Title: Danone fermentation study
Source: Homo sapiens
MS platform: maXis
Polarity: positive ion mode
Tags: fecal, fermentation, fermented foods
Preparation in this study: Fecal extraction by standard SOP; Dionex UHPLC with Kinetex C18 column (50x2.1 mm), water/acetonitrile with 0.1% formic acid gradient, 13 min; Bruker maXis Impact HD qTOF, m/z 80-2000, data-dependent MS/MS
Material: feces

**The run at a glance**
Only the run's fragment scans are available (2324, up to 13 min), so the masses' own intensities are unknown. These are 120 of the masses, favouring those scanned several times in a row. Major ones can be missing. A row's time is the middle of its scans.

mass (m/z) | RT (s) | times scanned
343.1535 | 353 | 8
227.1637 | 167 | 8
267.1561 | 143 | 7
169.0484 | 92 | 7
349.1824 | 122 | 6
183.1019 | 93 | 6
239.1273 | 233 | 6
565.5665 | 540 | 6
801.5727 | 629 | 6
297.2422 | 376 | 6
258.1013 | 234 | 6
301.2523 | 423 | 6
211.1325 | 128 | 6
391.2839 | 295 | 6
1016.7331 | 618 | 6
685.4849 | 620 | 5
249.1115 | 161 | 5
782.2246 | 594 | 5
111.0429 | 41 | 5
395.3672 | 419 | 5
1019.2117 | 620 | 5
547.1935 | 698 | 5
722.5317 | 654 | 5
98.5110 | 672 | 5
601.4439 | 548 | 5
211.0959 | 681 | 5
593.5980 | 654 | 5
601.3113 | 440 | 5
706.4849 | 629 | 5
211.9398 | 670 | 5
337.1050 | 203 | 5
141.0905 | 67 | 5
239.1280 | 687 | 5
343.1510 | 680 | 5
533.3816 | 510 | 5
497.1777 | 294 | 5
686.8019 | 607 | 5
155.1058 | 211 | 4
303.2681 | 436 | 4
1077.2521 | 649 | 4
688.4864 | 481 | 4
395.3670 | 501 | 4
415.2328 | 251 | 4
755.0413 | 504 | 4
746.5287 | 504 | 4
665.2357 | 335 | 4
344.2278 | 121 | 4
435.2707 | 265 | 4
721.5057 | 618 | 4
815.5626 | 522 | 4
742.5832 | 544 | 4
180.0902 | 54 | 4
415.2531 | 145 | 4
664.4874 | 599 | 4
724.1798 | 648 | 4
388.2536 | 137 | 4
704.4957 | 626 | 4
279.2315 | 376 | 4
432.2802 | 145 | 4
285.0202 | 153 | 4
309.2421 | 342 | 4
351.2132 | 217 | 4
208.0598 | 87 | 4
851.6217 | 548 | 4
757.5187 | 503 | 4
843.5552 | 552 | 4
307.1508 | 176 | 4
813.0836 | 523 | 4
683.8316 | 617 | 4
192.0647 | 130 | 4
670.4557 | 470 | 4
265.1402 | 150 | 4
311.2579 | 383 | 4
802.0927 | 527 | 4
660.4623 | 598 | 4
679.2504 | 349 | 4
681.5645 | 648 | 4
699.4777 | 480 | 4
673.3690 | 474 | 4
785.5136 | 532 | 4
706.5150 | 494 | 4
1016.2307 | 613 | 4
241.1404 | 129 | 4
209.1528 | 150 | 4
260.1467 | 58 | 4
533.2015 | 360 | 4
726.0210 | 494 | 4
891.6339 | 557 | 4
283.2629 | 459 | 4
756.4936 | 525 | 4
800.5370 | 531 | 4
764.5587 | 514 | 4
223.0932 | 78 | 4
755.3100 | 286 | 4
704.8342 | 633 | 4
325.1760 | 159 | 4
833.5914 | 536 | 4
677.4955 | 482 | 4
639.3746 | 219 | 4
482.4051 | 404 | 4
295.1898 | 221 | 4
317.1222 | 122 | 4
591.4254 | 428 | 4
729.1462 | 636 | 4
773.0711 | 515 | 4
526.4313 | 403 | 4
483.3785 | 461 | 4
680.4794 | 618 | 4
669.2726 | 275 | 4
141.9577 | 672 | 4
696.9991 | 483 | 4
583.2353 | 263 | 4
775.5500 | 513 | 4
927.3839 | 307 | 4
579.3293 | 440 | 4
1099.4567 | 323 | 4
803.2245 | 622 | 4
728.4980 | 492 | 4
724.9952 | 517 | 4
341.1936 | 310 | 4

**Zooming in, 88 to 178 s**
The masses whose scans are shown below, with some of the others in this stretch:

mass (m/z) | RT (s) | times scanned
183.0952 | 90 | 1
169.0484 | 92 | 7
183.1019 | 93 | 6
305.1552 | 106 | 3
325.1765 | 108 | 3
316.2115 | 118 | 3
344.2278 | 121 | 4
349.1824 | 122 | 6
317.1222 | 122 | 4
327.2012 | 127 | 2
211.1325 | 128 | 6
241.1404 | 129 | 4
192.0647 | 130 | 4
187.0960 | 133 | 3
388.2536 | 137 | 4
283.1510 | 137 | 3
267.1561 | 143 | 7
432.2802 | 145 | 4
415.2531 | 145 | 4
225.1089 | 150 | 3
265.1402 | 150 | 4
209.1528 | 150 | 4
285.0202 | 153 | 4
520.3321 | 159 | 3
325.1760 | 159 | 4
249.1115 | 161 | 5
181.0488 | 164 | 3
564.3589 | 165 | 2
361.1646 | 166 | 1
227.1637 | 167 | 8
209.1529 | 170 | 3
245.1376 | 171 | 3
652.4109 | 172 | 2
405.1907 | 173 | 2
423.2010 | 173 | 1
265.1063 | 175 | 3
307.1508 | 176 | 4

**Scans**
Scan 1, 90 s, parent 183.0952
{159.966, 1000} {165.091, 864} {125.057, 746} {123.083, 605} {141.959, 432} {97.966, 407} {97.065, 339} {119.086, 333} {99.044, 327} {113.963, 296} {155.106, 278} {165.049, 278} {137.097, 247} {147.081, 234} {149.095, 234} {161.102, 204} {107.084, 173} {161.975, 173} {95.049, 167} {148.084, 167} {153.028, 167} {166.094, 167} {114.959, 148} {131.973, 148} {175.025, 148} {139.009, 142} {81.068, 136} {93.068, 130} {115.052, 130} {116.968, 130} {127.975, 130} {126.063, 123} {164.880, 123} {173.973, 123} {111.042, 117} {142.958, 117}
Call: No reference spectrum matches. No confident formula. By mass alone: 119.086 C9H11+.

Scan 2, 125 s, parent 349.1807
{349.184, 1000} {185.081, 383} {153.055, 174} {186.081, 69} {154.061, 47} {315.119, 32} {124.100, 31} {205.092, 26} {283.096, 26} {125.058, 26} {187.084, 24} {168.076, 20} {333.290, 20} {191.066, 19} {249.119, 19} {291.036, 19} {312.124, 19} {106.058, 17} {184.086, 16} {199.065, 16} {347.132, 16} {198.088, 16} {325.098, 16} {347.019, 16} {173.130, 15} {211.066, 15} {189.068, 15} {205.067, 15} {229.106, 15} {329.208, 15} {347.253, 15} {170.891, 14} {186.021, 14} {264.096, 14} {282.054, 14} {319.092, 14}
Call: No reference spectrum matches. No confident formula. By mass alone: 168.076 C7H10N3O2+, 153.055 C8H9O3+.

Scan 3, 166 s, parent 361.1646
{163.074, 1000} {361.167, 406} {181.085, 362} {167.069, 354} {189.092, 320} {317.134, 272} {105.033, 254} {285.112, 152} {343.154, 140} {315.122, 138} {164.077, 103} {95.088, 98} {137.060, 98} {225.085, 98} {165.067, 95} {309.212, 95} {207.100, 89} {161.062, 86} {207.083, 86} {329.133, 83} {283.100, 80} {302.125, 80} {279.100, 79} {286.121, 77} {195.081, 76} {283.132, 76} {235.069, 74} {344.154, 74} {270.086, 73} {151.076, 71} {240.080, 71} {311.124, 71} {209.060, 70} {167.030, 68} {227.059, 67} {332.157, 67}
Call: Composition C20H25O6+; not identified further. Confidence 0.99.
Annotated peaks:
  m/z 105.033 C7H5O+
  m/z 137.060 C8H9O2+
  m/z 163.074 C10H11O2+
  m/z 167.069 C9H11O3+
  m/z 181.085 C10H13O3+
  m/z 189.092 C12H13O2+
  m/z 195.081 C14H11O+
  m/z 279.100 C18H15O3+
  m/z 283.132 C18H19O3+
  m/z 285.112 C17H17O4+
  m/z 315.122 C18H19O5+
  m/z 343.154 C20H23O5+
  m/z 361.167 precursor

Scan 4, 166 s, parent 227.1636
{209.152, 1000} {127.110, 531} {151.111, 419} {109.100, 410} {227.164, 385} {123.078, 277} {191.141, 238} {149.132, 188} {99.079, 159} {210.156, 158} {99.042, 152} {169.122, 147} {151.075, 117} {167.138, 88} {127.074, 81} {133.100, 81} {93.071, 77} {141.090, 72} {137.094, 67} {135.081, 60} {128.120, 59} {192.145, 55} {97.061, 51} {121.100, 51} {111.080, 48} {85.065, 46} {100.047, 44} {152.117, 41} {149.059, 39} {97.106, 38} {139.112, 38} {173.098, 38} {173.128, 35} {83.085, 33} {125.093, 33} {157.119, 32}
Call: C13H23O3+; most likely C13H22O3 as [M+H]+. No structure assigned.

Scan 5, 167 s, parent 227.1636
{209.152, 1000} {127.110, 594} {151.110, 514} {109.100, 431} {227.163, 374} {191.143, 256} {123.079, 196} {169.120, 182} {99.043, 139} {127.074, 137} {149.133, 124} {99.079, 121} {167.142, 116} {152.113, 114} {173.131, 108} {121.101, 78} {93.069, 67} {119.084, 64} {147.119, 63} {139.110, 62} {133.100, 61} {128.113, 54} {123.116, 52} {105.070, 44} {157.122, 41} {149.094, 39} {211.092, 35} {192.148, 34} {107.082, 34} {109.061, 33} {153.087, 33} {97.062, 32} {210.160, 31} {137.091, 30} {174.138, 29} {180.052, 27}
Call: Composition C13H23O3+; not identified further. A better scan would help confirm this.

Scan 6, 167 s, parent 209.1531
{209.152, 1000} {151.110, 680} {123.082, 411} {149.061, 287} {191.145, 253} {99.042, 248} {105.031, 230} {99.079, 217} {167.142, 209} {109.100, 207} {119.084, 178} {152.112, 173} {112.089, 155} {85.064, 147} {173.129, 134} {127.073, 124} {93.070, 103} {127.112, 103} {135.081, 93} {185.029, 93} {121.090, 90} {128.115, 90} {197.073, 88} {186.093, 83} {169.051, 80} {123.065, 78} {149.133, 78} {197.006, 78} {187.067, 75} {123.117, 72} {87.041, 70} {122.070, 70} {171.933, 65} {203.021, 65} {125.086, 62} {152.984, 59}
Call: Comes out with scan 4, and together they fit one molecule, C13H22O3, as [M+H]+ there and [M+H-H2O]+ here. From this scan alone: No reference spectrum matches. No confident formula. Mass differences fit C2H2O to 167.142, C2H4O2 to 149.133. By mass alone: 149.133 C11H17+, 135.081 C9H11O+, 127.112 C8H15O+, 123.117 C9H15+, 119.084 C9H11+, 109.100 C8H13+, 93.070 C7H9+.

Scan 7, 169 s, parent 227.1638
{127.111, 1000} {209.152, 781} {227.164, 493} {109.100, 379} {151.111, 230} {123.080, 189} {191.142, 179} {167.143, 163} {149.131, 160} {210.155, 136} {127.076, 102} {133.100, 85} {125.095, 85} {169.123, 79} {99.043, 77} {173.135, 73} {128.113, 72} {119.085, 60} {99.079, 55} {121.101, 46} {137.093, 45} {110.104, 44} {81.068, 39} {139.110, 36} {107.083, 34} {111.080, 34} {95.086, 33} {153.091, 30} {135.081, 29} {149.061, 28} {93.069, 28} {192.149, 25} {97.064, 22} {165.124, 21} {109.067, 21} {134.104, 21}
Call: C13H23O3+; most likely C13H22O3 as [M+H]+. No structure assigned. A better scan would help confirm this. Confidence 0.90.
Annotated peaks:
  m/z 109.100 C8H13+
  m/z 119.085 C9H11+
  m/z 121.101 C9H13+
  m/z 123.080 C8H11O+
  m/z 127.111 C8H15O+
  m/z 133.100 C10H13+
  m/z 167.143 C11H19O+
  m/z 169.123 C10H17O2+
  m/z 191.142 C13H19O+
  m/z 209.152 C13H21O2+
  m/z 227.164 precursor

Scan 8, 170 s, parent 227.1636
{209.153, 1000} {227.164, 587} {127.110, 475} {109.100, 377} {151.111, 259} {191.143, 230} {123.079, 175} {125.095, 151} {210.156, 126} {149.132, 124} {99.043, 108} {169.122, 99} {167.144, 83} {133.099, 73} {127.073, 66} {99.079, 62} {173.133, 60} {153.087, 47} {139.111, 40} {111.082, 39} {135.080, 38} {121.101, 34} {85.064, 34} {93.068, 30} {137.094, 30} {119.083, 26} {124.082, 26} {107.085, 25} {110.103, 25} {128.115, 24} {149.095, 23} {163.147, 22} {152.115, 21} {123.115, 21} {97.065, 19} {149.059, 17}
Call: C13H23O3+; most likely C13H22O3 as [M+H]+. No structure assigned. Confidence 0.90.
Chance of each structure for C13H22O3 [M+H]+:
  19% 6,6-dimethyl-2,5,10-undecanetrione, CC(=O)CCCC(C)(C)C(=O)CCC(C)=O
  81% other
Annotated peaks:
  m/z 109.100 C8H13+
  m/z 123.079 C8H11O+
  m/z 149.132 C11H17+
  m/z 151.111 C10H15O+
  m/z 169.122 C10H17O2+
  m/z 191.143 C13H19O+
  m/z 209.153 C13H21O2+
  m/z 227.164 precursor

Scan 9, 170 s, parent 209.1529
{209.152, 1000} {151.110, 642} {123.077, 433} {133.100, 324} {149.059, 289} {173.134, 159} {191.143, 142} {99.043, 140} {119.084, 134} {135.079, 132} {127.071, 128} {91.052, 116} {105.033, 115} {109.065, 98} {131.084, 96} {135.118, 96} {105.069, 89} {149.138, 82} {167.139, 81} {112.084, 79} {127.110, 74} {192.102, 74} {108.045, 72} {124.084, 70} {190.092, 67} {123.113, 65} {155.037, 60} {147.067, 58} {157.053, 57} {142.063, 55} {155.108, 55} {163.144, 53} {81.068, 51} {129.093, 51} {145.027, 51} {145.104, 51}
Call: Elutes with scan 4, and together they fit one molecule, C13H22O3, as [M+H]+ there and [M+H-H2O]+ here. That would make the ion C13H21O2+.

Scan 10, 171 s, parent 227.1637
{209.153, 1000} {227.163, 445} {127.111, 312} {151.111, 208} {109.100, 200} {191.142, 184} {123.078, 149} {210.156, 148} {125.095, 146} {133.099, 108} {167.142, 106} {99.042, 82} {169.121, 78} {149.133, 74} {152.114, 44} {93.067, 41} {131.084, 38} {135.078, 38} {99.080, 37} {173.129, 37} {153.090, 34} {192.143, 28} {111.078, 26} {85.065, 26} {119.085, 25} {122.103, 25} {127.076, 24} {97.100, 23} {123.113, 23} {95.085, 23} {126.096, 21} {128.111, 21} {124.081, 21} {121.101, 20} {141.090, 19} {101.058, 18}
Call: C13H23O3+; most likely C13H22O3 as [M+H]+. No structure assigned. A better scan would help confirm this. Confidence 0.90.
Annotated peaks:
  m/z 127.111 C8H15O+
  m/z 149.133 C11H17+
  m/z 151.111 C10H15O+
  m/z 191.142 C13H19O+
  m/z 209.153 C13H21O2+
  m/z 227.163 precursor

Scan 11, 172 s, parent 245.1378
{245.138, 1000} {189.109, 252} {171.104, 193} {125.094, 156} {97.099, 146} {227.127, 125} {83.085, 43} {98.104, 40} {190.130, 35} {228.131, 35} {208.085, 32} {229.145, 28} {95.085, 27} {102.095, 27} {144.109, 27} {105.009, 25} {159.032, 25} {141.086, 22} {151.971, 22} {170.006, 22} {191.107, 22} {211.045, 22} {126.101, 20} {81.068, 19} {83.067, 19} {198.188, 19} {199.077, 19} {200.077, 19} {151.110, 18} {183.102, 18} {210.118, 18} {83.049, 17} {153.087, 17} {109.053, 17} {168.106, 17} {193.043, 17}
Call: Composition C12H21O5+; not identified further.

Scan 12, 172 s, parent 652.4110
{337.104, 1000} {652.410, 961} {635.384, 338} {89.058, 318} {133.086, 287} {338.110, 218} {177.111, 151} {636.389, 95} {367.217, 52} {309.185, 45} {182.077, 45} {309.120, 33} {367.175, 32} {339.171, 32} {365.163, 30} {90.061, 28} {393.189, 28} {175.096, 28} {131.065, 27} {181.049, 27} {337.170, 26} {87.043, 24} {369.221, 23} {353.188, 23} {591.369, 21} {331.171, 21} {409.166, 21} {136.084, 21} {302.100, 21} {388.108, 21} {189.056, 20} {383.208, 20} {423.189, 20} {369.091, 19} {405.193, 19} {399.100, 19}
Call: Best ion formula, uncertain: C28H62NO15+. A better scan would help confirm this.

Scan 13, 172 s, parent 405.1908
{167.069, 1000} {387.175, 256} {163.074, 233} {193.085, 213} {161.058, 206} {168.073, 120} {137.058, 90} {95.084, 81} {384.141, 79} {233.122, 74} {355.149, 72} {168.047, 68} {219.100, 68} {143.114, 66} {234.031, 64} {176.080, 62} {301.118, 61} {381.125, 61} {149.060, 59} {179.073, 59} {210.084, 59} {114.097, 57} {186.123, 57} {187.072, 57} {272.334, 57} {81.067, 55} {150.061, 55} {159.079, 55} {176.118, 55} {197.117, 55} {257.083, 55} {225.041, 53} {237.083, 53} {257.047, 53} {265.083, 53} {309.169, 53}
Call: C22H29O7+; most likely C22H28O7 as [M+H]+. No structure assigned. Confidence 0.84.
Annotated peaks:
  m/z 149.060 C9H9O2+
  m/z 163.074 C10H11O2+
  m/z 167.069 C9H11O3+
  m/z 193.085 C11H13O3+
  m/z 197.117 C11H17O3+
  m/z 309.169 C17H25O5+

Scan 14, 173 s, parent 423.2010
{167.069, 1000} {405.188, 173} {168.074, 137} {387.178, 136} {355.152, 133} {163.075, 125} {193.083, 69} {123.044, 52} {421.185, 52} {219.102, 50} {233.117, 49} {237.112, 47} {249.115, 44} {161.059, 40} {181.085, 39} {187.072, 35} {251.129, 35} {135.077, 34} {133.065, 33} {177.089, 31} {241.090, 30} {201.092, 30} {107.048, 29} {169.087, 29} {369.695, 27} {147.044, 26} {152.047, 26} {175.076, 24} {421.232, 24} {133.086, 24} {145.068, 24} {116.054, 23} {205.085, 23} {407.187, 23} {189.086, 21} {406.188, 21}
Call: [M+H]+ of C22H30O8; best candidate, uncertain: 5,5'-Dimethoxysecoisolariciresinol, COc1cc(CC(CO)C(CO)Cc2cc(OC)c(O)c(OC)c2)cc(OC)c1O. Confidence 0.56. Likely class: Dibenzylbutane lignans.
Chance of each structure for C22H30O8 [M+H]+:
  56% 5,5'-Dimethoxysecoisolariciresinol, COc1cc(CC(CO)C(CO)Cc2cc(OC)c(O)c(OC)c2)cc(OC)c1O
  44% other
Annotated peaks:
  m/z 123.044 C7H7O2+
  m/z 161.059 C10H9O2+
  m/z 163.075 C10H11O2+
  m/z 167.069 C9H11O3+
  m/z 219.102 C13H15O3+
  m/z 233.117 C14H17O3+
  m/z 237.112 C13H17O4+
  m/z 355.152 C21H23O5+
  m/z 387.178 C22H27O6+
  m/z 405.188 C22H29O7+

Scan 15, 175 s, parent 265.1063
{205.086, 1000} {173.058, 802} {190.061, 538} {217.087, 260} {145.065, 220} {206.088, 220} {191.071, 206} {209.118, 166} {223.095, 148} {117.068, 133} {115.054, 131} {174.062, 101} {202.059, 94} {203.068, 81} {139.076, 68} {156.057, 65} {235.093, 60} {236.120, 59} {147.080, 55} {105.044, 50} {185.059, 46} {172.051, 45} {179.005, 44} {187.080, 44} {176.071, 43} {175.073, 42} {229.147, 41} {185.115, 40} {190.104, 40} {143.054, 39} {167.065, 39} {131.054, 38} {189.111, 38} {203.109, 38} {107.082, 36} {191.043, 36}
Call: Composition C14H17O5+; not identified further. A better scan would help confirm this.

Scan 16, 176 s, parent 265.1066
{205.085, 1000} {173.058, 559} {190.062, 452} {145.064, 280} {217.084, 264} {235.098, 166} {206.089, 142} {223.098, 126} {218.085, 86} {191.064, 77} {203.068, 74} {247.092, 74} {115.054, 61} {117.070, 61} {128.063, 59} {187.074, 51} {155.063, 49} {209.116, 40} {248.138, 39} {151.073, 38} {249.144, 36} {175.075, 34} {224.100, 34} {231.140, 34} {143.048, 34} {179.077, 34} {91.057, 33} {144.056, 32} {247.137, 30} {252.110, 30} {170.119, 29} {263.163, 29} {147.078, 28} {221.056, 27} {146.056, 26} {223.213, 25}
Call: Composition C14H17O5+; not identified further. A better scan would help confirm this. Confidence 0.98.
Annotated peaks:
  m/z 115.054 C9H7+
  m/z 117.070 C9H9+
  m/z 145.064 C10H9O+
  m/z 187.074 C12H11O2+
  m/z 190.062 C11H10O3+•
  m/z 205.085 C12H13O3+

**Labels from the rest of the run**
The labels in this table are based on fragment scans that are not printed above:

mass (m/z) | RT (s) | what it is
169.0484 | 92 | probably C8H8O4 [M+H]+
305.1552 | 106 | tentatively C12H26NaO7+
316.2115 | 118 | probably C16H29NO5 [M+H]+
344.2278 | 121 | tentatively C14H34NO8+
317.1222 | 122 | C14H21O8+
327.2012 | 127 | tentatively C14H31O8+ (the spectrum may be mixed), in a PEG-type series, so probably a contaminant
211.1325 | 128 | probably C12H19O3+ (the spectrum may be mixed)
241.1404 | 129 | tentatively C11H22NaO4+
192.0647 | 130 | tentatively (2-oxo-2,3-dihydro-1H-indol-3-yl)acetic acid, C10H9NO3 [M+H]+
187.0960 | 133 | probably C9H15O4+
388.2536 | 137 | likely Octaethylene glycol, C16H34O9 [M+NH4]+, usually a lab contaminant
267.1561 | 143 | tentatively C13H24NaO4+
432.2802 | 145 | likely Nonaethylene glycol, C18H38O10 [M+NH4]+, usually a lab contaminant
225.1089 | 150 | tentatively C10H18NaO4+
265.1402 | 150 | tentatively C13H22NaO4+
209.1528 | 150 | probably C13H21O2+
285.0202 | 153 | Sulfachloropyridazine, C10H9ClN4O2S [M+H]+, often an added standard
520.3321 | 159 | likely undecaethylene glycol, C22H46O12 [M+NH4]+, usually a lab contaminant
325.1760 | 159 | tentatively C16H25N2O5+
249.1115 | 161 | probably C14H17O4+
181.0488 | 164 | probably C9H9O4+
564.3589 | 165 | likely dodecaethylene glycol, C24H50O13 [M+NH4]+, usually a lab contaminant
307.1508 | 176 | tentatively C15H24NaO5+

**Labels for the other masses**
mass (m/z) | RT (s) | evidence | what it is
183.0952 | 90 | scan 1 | unknown
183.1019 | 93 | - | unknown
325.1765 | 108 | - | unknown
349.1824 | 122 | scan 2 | unknown
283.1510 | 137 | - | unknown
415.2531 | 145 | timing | probably [M+H]+ of the molecule that gives 432.2802 (likely Nonaethylene glycol), usually a lab contaminant
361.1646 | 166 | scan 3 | C20H25O6+
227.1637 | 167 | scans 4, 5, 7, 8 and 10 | probably C13H22O3 [M+H]+
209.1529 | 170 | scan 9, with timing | probably [M+H-H2O]+ of the molecule that gives 227.1637 (C13H22O3)
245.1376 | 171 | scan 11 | probably C12H21O5+
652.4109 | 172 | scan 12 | tentatively C28H62NO15+, in a PEG-type series, so probably a contaminant
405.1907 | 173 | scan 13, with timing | probably [M+H-H2O]+ of the molecule that gives 423.2010 (tentatively 5,5'-Dimethoxysecoisolariciresinol)
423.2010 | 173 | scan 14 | tentatively 5,5'-Dimethoxysecoisolariciresinol, C22H30O8 [M+H]+
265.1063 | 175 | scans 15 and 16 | probably C14H17O5+

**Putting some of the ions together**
- At 145 s, 2 masses probably come from one molecule, likely Nonaethylene glycol (C18H38O10), usually a lab contaminant: 432.2802 [M+NH4]+ and 415.2531 [M+H]+.
- At 167 s, 2 masses probably come from one molecule, C13H22O3: 227.1637 [M+H]+ and 209.1529 [M+H-H2O]+.
- At 173 s, 2 masses probably come from one molecule, tentatively 5,5'-Dimethoxysecoisolariciresinol (C22H30O8): 423.2010 [M+H]+ and 405.1907 [M+H-H2O]+.